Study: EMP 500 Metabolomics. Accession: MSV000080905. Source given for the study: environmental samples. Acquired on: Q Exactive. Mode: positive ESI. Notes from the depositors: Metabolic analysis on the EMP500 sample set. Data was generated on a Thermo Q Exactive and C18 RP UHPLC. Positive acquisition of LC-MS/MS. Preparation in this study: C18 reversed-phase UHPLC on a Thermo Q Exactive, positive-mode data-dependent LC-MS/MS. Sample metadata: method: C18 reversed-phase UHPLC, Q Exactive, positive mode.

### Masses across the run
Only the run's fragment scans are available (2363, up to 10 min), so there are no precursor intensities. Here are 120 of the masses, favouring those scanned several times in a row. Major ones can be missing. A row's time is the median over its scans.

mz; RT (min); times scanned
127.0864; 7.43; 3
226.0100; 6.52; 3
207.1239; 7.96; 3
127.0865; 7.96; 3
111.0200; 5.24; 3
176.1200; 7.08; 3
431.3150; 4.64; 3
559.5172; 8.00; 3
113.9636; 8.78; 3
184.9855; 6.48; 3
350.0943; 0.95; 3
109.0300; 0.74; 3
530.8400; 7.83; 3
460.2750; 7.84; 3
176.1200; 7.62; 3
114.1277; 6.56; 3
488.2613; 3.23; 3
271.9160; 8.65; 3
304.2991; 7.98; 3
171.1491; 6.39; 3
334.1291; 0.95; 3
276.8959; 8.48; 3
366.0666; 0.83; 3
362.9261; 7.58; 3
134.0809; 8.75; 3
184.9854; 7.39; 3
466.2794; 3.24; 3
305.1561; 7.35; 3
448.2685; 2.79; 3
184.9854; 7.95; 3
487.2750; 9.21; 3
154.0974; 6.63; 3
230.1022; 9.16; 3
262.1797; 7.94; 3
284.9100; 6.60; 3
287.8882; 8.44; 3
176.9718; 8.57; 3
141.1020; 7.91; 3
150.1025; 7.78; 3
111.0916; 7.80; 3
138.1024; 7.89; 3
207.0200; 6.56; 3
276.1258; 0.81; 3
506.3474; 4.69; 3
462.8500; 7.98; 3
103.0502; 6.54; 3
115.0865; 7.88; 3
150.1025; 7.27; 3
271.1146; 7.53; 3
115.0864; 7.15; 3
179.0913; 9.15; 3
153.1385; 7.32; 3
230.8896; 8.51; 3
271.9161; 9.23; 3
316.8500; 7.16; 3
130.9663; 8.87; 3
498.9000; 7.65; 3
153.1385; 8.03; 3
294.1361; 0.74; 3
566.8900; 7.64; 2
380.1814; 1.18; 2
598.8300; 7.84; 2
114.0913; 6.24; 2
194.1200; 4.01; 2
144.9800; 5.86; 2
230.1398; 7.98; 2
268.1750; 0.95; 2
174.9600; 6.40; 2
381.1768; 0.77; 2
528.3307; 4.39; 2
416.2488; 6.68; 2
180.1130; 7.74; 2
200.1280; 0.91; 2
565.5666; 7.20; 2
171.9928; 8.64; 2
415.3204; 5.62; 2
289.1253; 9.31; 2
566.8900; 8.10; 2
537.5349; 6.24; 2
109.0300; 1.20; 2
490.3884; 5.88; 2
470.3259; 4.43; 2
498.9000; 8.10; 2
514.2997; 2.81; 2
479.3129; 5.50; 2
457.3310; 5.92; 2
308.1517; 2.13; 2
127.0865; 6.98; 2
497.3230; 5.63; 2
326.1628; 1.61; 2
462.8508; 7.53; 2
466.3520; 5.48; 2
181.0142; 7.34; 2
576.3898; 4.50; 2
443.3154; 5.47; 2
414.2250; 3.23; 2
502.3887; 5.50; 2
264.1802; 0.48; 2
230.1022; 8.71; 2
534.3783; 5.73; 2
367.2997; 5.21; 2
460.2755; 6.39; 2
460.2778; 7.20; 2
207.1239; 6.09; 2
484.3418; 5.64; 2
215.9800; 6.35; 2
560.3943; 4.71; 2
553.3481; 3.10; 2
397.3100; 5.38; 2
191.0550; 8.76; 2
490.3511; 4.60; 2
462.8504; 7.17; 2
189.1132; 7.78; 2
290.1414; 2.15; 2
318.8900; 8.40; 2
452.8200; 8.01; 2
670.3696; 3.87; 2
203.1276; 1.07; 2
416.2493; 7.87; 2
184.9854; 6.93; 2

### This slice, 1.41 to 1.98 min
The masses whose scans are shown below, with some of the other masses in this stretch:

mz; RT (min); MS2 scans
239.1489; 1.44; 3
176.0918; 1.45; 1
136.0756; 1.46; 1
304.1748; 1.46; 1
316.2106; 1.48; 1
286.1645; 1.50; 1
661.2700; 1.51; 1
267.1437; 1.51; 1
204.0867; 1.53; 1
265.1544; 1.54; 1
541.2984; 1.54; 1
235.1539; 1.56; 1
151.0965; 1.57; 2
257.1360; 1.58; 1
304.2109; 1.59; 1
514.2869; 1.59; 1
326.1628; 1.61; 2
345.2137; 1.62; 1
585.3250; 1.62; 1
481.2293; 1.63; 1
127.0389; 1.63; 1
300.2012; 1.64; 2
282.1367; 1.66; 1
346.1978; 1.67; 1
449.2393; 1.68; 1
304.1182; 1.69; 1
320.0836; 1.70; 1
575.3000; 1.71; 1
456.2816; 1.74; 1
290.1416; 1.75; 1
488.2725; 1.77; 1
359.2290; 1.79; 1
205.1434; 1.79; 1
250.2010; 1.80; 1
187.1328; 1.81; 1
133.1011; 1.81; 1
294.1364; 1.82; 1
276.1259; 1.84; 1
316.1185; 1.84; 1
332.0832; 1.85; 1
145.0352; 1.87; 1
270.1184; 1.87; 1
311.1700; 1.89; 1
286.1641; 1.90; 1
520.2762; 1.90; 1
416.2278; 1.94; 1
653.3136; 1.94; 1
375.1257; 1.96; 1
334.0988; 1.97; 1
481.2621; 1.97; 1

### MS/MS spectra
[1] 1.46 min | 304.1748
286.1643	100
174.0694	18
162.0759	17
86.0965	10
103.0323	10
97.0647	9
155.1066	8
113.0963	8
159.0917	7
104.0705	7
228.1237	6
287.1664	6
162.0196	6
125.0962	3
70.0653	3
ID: Ion formula probably C14H26NO6+.
Peak assignments:
- 286.1643 = C14H24NO5+ loss of H2O
- 228.1237 = C11H18NO4+ loss of C3H8O2
- 162.0759 = C6H12NO4+
- 155.1066 = C9H15O2+
- 113.0963 = C7H13O+
- 104.0705 = C4H10NO2+
- 97.0647 = C6H9O+
- 86.0965 = C5H12N+

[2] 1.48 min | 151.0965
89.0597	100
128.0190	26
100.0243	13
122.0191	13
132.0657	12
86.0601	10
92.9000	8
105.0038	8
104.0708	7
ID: Ion C6H15O4+, likely [M+H]+ of C6H14O4; structure open. Class: Organooxygen compounds.
Possible structures for C6H14O4 [M+H]+ (probability):
- Triethylene glycol, OCCOCCOCCO: 0.56
- none of these: 0.44
Peak assignments:
- 89.0597 = C4H9O2+ loss of C2H6O2

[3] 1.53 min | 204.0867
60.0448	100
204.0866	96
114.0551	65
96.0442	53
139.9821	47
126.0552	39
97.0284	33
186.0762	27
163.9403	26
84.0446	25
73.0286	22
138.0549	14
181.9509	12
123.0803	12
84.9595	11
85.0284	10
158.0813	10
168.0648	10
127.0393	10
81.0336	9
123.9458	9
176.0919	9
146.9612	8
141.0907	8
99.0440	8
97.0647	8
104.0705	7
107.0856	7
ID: The ion is C8H14NO5+.
Peak assignments:
- 204.0866 = C8H14NO5+ precursor
- 186.0762 = C8H12NO4+ loss of H2O
- 176.0919 = C7H14NO4+ loss of CO
- 168.0648 = C8H10NO3+ loss of 2 H2O
- 158.0813 = C7H12NO3+ loss of CH2O2
- 138.0549 = C7H8NO2+
- 127.0393 = C6H7O3+ loss of C2H7NO2
- 126.0552 = C6H8NO2+ loss of C2H6O3
- 114.0551 = C5H8NO2+ loss of C3H6O3
- 104.0705 = C4H10NO2+
- 99.0440 = C5H7O2+
- 97.0647 = C6H9O+
- 97.0284 = C5H5O2+
- 96.0442 = C5H6NO+
- 85.0284 = C4H5O2+
- 84.0446 = C4H6NO+
- 81.0336 = C5H5O+
- 73.0286 = C3H5O2+
- 60.0448 = C2H6NO+

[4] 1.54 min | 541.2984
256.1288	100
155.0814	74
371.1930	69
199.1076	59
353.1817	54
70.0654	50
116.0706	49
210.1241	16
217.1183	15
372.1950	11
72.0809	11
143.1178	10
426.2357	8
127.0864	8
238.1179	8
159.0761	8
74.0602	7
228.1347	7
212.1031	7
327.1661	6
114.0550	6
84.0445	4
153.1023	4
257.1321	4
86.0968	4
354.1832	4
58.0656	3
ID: Ion formula probably C24H41N6O8+.
Peak assignments:
- 426.2357 = C19H32N5O6+
- 371.1930 = C16H27N4O6+
- 353.1817 = C16H25N4O5+
- 327.1661 = C14H23N4O5+
- 256.1288 = C11H18N3O4+
- 238.1179 = C11H16N3O3+
- 228.1347 = C10H18N3O3+
- 217.1183 = C9H17N2O4+
- 212.1031 = C9H14N3O3+
- 210.1241 = C10H16N3O2+
- 199.1076 = C9H15N2O3+
- 159.0761 = C6H11N2O3+
- 155.0814 = C7H11N2O2+
- 143.1178 = C7H15N2O+
- 127.0864 = C6H11N2O+
- 116.0706 = C5H10NO2+
- 114.0550 = C5H8NO2+
- 84.0445 = C4H6NO+
- 74.0602 = C3H8NO+
- 72.0809 = C4H10N+
- 70.0654 = C4H8N+

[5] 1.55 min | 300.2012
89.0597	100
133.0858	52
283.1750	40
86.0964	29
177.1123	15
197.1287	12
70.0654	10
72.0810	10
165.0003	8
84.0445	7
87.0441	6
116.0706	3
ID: The ion is C12H30NO7+.
Peak assignments:
- 283.1750 = C12H27O7+ loss of NH3
- 133.0858 = C6H13O3+
- 89.0597 = C4H9O2+
- 87.0441 = C4H7O2+

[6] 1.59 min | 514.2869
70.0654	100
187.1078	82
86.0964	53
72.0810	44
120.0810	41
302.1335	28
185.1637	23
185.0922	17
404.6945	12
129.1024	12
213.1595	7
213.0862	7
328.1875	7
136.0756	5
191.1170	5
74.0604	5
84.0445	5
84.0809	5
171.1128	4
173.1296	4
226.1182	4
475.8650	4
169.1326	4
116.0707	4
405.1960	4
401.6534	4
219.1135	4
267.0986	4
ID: Ion C23H40N5O8+, likely [M+H]+ of C23H39N5O8; structure open. Class: Polypeptides.
Peak assignments:
- 328.1875 = C15H26N3O5+
- 302.1335 = C12H20N3O6+
- 226.1182 = C10H16N3O3+
- 213.1595 = C11H21N2O2+
- 213.0862 = C9H13N2O4+
- 191.1170 = C11H15N2O+
- 187.1078 = C8H15N2O3+
- 185.0922 = C8H13N2O3+
- 171.1128 = C8H15N2O2+
- 136.0756 = C8H10NO+
- 129.1024 = C6H13N2O+
- 120.0810 = C8H10N+
- 86.0964 = C5H12N+
- 84.0809 = C5H10N+
- 84.0445 = C4H6NO+
- 74.0604 = C3H8NO+
- 72.0810 = C4H10N+
- 70.0654 = C4H8N+

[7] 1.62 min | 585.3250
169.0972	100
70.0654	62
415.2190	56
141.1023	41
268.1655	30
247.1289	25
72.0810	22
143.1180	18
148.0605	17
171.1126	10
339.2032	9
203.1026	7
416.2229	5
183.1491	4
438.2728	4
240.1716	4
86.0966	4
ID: Ion formula probably C26H45N6O9+.
Possible structures for C26H44N6O9 [M+H]+ (probability):
- CC(C)CC(NC(=O)CNC(=O)C(CCC(=O)O)NC(=O)C(NC(=O)C(C)NC(=O)C1CCCN1)C(C)C)C(=O)O (in silico): 0.05
- CCC(CC)NC(=O)NCC(=O)NC(CC(=O)N1CCCC1)C(=O)NC(CC(=O)O)C(=O)NC(CC(C)C)C(=O)O: 0.05
- CCC(C)C(N)C(=O)N1CCCC1C(=O)NC(C)C(=O)NC(C(=O)NCC(=O)NC(CCC(=O)O)C(=O)O)C(C)C (in silico): 0.03
- none of these: 0.87
Peak assignments:
- 415.2190 = C18H31N4O7+
- 339.2032 = C16H27N4O4+
- 268.1655 = C13H22N3O3+
- 247.1289 = C10H19N2O5+
- 203.1026 = C8H15N2O4+
- 183.1491 = C10H19N2O+
- 171.1126 = C8H15N2O2+
- 169.0972 = C8H13N2O2+
- 148.0605 = C5H10NO4+
- 143.1180 = C7H15N2O+
- 141.1023 = C7H13N2O+
- 72.0810 = C4H10N+
- 70.0654 = C4H8N+

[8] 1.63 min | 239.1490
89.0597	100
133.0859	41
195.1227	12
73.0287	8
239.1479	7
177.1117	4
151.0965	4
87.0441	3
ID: The ion is C10H23O6+.
Peak assignments:
- 239.1479 = C10H23O6+ precursor
- 195.1227 = C8H19O5+ loss of C2H4O
- 177.1117 = C8H17O4+ loss of C2H6O2
- 133.0859 = C6H13O3+
- 89.0597 = C4H9O2+
- 73.0287 = C3H5O2+

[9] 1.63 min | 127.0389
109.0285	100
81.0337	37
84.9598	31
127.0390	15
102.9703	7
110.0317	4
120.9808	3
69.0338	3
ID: The ion is C6H7O3+.
Peak assignments:
- 127.0390 = C6H7O3+ precursor
- 109.0285 = C6H5O2+ loss of H2O
- 81.0337 = C5H5O+ loss of CH2O2

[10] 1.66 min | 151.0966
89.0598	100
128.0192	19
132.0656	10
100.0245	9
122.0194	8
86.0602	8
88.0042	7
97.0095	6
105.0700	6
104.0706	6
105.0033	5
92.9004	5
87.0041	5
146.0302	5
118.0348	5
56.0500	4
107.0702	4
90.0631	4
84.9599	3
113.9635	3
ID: Ion C6H15O4+, likely [M+H]+ of C6H14O4; structure open.
Possible structures for C6H14O4 [M+H]+ (probability):
- Triethylene glycol, OCCOCCOCCO: 0.56
- none of these: 0.44
Peak assignments:
- 107.0702 = C4H11O3+ loss of C2H4O
- 89.0598 = C4H9O2+ loss of C2H6O2

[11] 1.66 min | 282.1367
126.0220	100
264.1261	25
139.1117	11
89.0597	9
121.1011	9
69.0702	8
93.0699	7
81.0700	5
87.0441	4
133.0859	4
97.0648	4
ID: Ion C11H24NO5S+, likely [M+H]+ of C11H23NO5S; structure open.
Possible structures for C11H23NO5S [M+H]+ (probability):
- CCCCCCC(O)CC(=O)NCCS(=O)(=O)O (in silico): 0.09
- CCCCCC(O)CCC(=O)NCCS(=O)(=O)O (in silico): 0.03
- none of these: 0.88
Peak assignments:
- 264.1261 = C11H22NO4S+ loss of H2O
- 139.1117 = C9H15O+
- 126.0220 = C2H8NO3S+
- 121.1011 = C9H13+
- 93.0699 = C7H9+
- 89.0597 = C4H9O2+
- 87.0441 = C4H7O2+
- 81.0700 = C6H9+
- 69.0702 = C5H9+

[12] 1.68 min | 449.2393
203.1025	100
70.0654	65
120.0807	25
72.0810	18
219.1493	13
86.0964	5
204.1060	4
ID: Ion C22H33N4O6+, likely [M+H]+ of C22H32N4O6; structure open.
Possible structures for C22H32N4O6 [M+H]+ (probability):
- CC(C)C(N)C(=O)NC(Cc1ccccc1)C(=O)N1CCCC1C(=O)NC(CO)C(=O)O (in silico): 0.21
- none of these: 0.79
Peak assignments:
- 219.1493 = C13H19N2O+
- 203.1025 = C8H15N2O4+
- 120.0807 = C8H10N+
- 86.0964 = C5H12N+
- 72.0810 = C4H10N+
- 70.0654 = C4H8N+

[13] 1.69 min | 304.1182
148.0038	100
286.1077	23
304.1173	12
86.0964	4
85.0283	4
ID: Elutes with scan 11, and together they fit one molecule, C11H23NO5S, as [M+H]+ there and [M+Na]+ here. So this ion is probably C11H23NNaO5S+.
Possible structures for C11H23NO5S [M+Na]+ (probability):
- CCCCCCC(O)CC(=O)NCCS(=O)(=O)O (in silico): 0.10
- none of these: 0.90
Peak assignments:
- 304.1173 = C11H23NNaO5S+ precursor
- 286.1077 = C11H21NNaO4S+ loss of H2O

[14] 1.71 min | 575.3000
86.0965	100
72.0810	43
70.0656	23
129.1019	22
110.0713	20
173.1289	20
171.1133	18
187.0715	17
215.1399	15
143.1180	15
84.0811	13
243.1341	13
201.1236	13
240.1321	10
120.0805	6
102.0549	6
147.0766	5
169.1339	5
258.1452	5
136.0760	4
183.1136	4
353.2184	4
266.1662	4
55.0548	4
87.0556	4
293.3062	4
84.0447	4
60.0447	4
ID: Fragments with one fitting formula: 147.0766 C5H11N2O3+, 143.1180 C7H15N2O+, 120.0805 C8H10N+, 110.0713 C5H8N3+, 102.0549 C4H8NO2+, 86.0965 C5H12N+, 84.0811 C5H10N+, 72.0810 C4H10N+, 70.0656 C4H8N+. Possible markers: 110.0713 (histidine immonium), 86.0965 (leucine or isoleucine immonium), 70.0656 (proline immonium).

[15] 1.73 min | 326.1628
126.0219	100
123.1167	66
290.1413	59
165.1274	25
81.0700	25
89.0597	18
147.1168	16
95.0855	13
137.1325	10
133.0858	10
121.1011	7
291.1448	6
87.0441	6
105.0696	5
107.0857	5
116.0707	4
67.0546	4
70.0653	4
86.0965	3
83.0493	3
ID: Ion C13H28NO6S+, likely [M+H]+ of C13H27NO6S; structure open. Class: Fatty Acyls.
Peak assignments:
- 290.1413 = C13H24NO4S+ loss of 2 H2O
- 165.1274 = C11H17O+
- 147.1168 = C11H15+
- 137.1325 = C10H17+
- 133.0858 = C6H13O3+
- 126.0219 = C2H8NO3S+
- 123.1167 = C9H15+
- 121.1011 = C9H13+
- 116.0707 = C5H10NO2+
- 107.0857 = C8H11+
- 105.0696 = C8H9+
- 95.0855 = C7H11+
- 89.0597 = C4H9O2+
- 87.0441 = C4H7O2+
- 81.0700 = C6H9+

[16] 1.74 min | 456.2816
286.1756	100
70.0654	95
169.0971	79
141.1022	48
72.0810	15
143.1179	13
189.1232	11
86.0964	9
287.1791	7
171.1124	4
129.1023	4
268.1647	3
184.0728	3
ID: Ion C21H38N5O6+, likely [M+H]+ of C21H37N5O6; structure open.
Peak assignments:
- 286.1756 = C13H24N3O4+
- 189.1232 = C8H17N2O3+
- 171.1124 = C8H15N2O2+
- 169.0971 = C8H13N2O2+
- 143.1179 = C7H15N2O+
- 141.1022 = C7H13N2O+
- 86.0964 = C5H12N+
- 72.0810 = C4H10N+
- 70.0654 = C4H8N+

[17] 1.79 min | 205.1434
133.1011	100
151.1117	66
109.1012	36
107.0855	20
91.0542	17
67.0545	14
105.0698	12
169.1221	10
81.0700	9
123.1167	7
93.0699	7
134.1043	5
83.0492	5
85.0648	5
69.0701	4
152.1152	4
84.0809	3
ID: Ion C10H21O4+, likely [M+H]+ of C10H20O4; structure open.
Peak assignments:
- 169.1221 = C10H17O2+ loss of 2 H2O
- 151.1117 = C10H15O+ loss of 3 H2O
- 133.1011 = C10H13+
- 123.1167 = C9H15+
- 109.1012 = C8H13+
- 107.0855 = C8H11+
- 105.0698 = C8H9+
- 93.0699 = C7H9+
- 91.0542 = C7H7+
- 85.0648 = C5H9O+
- 83.0492 = C5H7O+
- 81.0700 = C6H9+
- 69.0701 = C5H9+
- 67.0545 = C5H7+

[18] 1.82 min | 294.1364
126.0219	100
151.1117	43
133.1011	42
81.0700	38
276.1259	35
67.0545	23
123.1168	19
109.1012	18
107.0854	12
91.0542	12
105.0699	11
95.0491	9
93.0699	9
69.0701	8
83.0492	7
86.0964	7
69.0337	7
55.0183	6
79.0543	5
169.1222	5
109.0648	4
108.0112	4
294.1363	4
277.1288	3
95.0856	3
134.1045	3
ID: A weak lead: FA 10:1;O amide of taurine, C12H23NO5S, [M+H]+.
Peak assignments:
- 294.1363 = C12H24NO5S+ precursor
- 276.1259 = C12H22NO4S+ loss of H2O
- 169.1222 = C10H17O2+
- 151.1117 = C10H15O+
- 133.1011 = C10H13+
- 126.0219 = C2H8NO3S+
- 123.1168 = C9H15+
- 109.1012 = C8H13+
- 109.0648 = C7H9O+
- 108.0112 = C2H6NO2S+
- 107.0854 = C8H11+
- 105.0699 = C8H9+
- 95.0491 = C6H7O+
- 93.0699 = C7H9+
- 91.0542 = C7H7+
- 86.0964 = C5H12N+
- 83.0492 = C5H7O+
- 81.0700 = C6H9+
- 79.0543 = C6H7+
- 69.0701 = C5H9+
- 69.0337 = C4H5O+
- 67.0545 = C5H7+
- 55.0183 = C3H3O+

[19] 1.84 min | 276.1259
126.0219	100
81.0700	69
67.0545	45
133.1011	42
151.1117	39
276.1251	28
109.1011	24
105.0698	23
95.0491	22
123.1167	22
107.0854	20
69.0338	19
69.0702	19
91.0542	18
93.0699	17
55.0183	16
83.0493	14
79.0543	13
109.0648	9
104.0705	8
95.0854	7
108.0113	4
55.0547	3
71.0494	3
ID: Comes out with scan 18, and together they fit one molecule, C12H23NO5S, as [M+H]+ there and [M+H-H2O]+ here. That would make the ion C12H22NO4S+.
Peak assignments:
- 276.1251 = C12H22NO4S+ precursor
- 151.1117 = C10H15O+
- 133.1011 = C10H13+
- 126.0219 = C2H8NO3S+
- 123.1167 = C9H15+
- 109.1011 = C8H13+
- 109.0648 = C7H9O+
- 108.0113 = C2H6NO2S+
- 107.0854 = C8H11+
- 105.0698 = C8H9+
- 104.0705 = C4H10NO2+
- 95.0854 = C7H11+
- 95.0491 = C6H7O+
- 93.0699 = C7H9+
- 91.0542 = C7H7+
- 83.0493 = C5H7O+
- 81.0700 = C6H9+
- 79.0543 = C6H7+
- 69.0702 = C5H9+
- 69.0338 = C4H5O+
- 67.0545 = C5H7+
- 55.0183 = C3H3O+

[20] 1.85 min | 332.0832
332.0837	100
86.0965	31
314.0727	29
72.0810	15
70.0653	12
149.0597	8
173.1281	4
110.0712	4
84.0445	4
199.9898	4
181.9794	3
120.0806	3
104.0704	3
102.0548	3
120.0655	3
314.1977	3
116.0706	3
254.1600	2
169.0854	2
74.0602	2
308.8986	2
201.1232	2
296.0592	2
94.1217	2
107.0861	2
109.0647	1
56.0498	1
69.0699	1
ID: Best formula C10H13N5O8 as [M+H]+; not identified further.
Peak assignments:
- 332.0837 = C10H14N5O8+ precursor
- 314.0727 = C10H12N5O7+ loss of H2O
- 120.0806 = C8H10N+
- 120.0655 = C4H10NO3+
- 116.0706 = C5H10NO2+
- 110.0712 = C5H8N3+
- 109.0647 = C7H9O+
- 104.0704 = C4H10NO2+
- 102.0548 = C4H8NO2+
- 84.0445 = C4H6NO+
- 74.0602 = C3H8NO+
- 72.0810 = C4H10N+
- 70.0653 = C4H8N+
- 69.0699 = C5H9+
- 56.0498 = C3H6N+

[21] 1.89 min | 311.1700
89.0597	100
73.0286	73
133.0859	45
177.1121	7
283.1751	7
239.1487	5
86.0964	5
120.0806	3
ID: Ion C13H27O8+, likely [M+H]+ of C13H26O8; structure open.
Possible structures for C13H26O8 [M+H]+ (probability):
- O=COCCOCCOCCOCCOCCOCCO: 0.58
- O=C(O)CCOCCOCCOCCOCCOCCO: 0.03
- none of these: 0.39
Peak assignments:
- 283.1751 = C12H27O7+ loss of CO
- 239.1487 = C10H23O6+ loss of C3H4O2
- 177.1121 = C8H17O4+
- 133.0859 = C6H13O3+
- 89.0597 = C4H9O2+
- 73.0286 = C3H5O2+

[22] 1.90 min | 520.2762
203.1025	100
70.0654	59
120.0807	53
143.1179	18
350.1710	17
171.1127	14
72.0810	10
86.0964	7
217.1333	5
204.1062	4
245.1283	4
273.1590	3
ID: Ion C25H38N5O7+, likely [M+H]+ of C25H37N5O7; structure open.
Possible structures for C25H37N5O7 [M+H]+ (probability):
- CC(N)C(=O)NC(C(=O)NC(Cc1ccccc1)C(=O)N1CCCC1C(=O)NC(CO)C(=O)O)C(C)C (in silico): 0.14
- none of these: 0.86
Peak assignments:
- 350.1710 = C17H24N3O5+
- 217.1333 = C13H17N2O+
- 203.1025 = C8H15N2O4+
- 171.1127 = C8H15N2O2+
- 143.1179 = C7H15N2O+
- 120.0807 = C8H10N+
- 86.0964 = C5H12N+
- 72.0810 = C4H10N+
- 70.0654 = C4H8N+

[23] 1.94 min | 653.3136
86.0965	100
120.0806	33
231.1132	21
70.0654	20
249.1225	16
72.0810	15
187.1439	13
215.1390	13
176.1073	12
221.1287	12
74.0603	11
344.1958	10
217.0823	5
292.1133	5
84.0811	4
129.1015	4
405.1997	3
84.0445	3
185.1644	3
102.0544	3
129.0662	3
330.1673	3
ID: Fragments with one fitting formula: 120.0806 C8H10N+, 86.0965 C5H12N+, 74.0603 C3H8NO+, 72.0810 C4H10N+, 70.0654 C4H8N+. Possible markers: 120.0806 (phenylalanine immonium), 86.0965 (leucine or isoleucine immonium), 70.0654 (proline immonium). Formula candidates: C28H49N2O15+, score 0.09.

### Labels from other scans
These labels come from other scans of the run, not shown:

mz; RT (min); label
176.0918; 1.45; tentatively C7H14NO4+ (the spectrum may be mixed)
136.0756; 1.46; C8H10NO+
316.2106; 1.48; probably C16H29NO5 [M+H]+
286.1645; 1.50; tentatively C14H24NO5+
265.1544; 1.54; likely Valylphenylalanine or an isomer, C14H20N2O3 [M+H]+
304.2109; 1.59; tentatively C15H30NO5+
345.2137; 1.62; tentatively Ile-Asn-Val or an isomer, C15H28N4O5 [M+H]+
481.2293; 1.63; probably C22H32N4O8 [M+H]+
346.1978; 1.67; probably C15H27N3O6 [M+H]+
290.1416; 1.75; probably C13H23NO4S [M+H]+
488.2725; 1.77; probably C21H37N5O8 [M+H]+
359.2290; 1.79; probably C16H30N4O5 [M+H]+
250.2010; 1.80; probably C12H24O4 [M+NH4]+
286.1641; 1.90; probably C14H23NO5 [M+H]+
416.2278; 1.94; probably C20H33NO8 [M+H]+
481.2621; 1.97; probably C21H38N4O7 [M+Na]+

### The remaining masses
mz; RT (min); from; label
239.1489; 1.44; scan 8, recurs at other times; C10H23O6+ (perhaps background, or a peak's tail)
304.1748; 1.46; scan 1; tentatively C14H26NO6+
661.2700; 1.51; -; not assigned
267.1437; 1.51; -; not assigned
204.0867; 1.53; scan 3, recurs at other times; C8H14NO5+ (perhaps background, or a peak's tail)
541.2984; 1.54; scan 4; tentatively C24H41N6O8+
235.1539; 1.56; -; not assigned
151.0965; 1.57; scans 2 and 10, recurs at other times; probably C6H14O4 [M+H]+ (perhaps background, or a peak's tail)
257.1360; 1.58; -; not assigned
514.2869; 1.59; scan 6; probably C23H39N5O8 [M+H]+
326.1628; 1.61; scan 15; probably C13H27NO6S [M+H]+
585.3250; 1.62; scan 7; tentatively C26H45N6O9+
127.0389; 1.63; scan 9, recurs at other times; C6H7O3+ (perhaps background, or a peak's tail)
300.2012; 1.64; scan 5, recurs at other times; C12H30NO7+ (perhaps background, or a peak's tail)
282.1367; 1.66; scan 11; probably C11H23NO5S [M+H]+
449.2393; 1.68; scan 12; probably C22H32N4O6 [M+H]+
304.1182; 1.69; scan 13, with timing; probably [M+Na]+ of the molecule that gives 282.1367 (C11H23NO5S)
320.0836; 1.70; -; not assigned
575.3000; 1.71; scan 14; not assigned
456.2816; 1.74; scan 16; probably C21H37N5O6 [M+H]+
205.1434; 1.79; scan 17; probably C10H20O4 [M+H]+
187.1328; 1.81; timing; probably [M+H-H2O]+ of the molecule that gives 205.1434 (C10H20O4)
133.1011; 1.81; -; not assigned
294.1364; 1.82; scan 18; tentatively FA 10:1;O amide of taurine, C12H23NO5S [M+H]+
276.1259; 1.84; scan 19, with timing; probably [M+H-H2O]+ of the molecule that gives 294.1364 (tentatively FA 10:1;O amide of taurine)
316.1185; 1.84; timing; probably [M+Na]+ of the molecule that gives 294.1364 (tentatively FA 10:1;O amide of taurine)
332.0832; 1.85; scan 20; probably C10H13N5O8 [M+H]+
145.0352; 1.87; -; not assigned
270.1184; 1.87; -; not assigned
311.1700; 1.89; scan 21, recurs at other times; probably C13H26O8 [M+H]+ (perhaps background, or a peak's tail)
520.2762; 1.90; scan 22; probably C25H37N5O7 [M+H]+
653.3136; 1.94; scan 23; not assigned
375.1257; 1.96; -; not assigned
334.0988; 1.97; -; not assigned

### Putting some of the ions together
- At 1.66 min, 2 masses probably come from one molecule, C11H23NO5S: 282.1367 [M+H]+ and 304.1182 [M+Na]+.
- At 1.79 min, 2 masses probably come from one molecule, C10H20O4: 205.1434 [M+H]+ and 187.1328 [M+H-H2O]+.
- At 1.82 min, 3 masses probably come from one molecule, tentatively FA 10:1;O amide of taurine (C12H23NO5S): 294.1364 [M+H]+, 316.1185 [M+Na]+ and 276.1259 [M+H-H2O]+.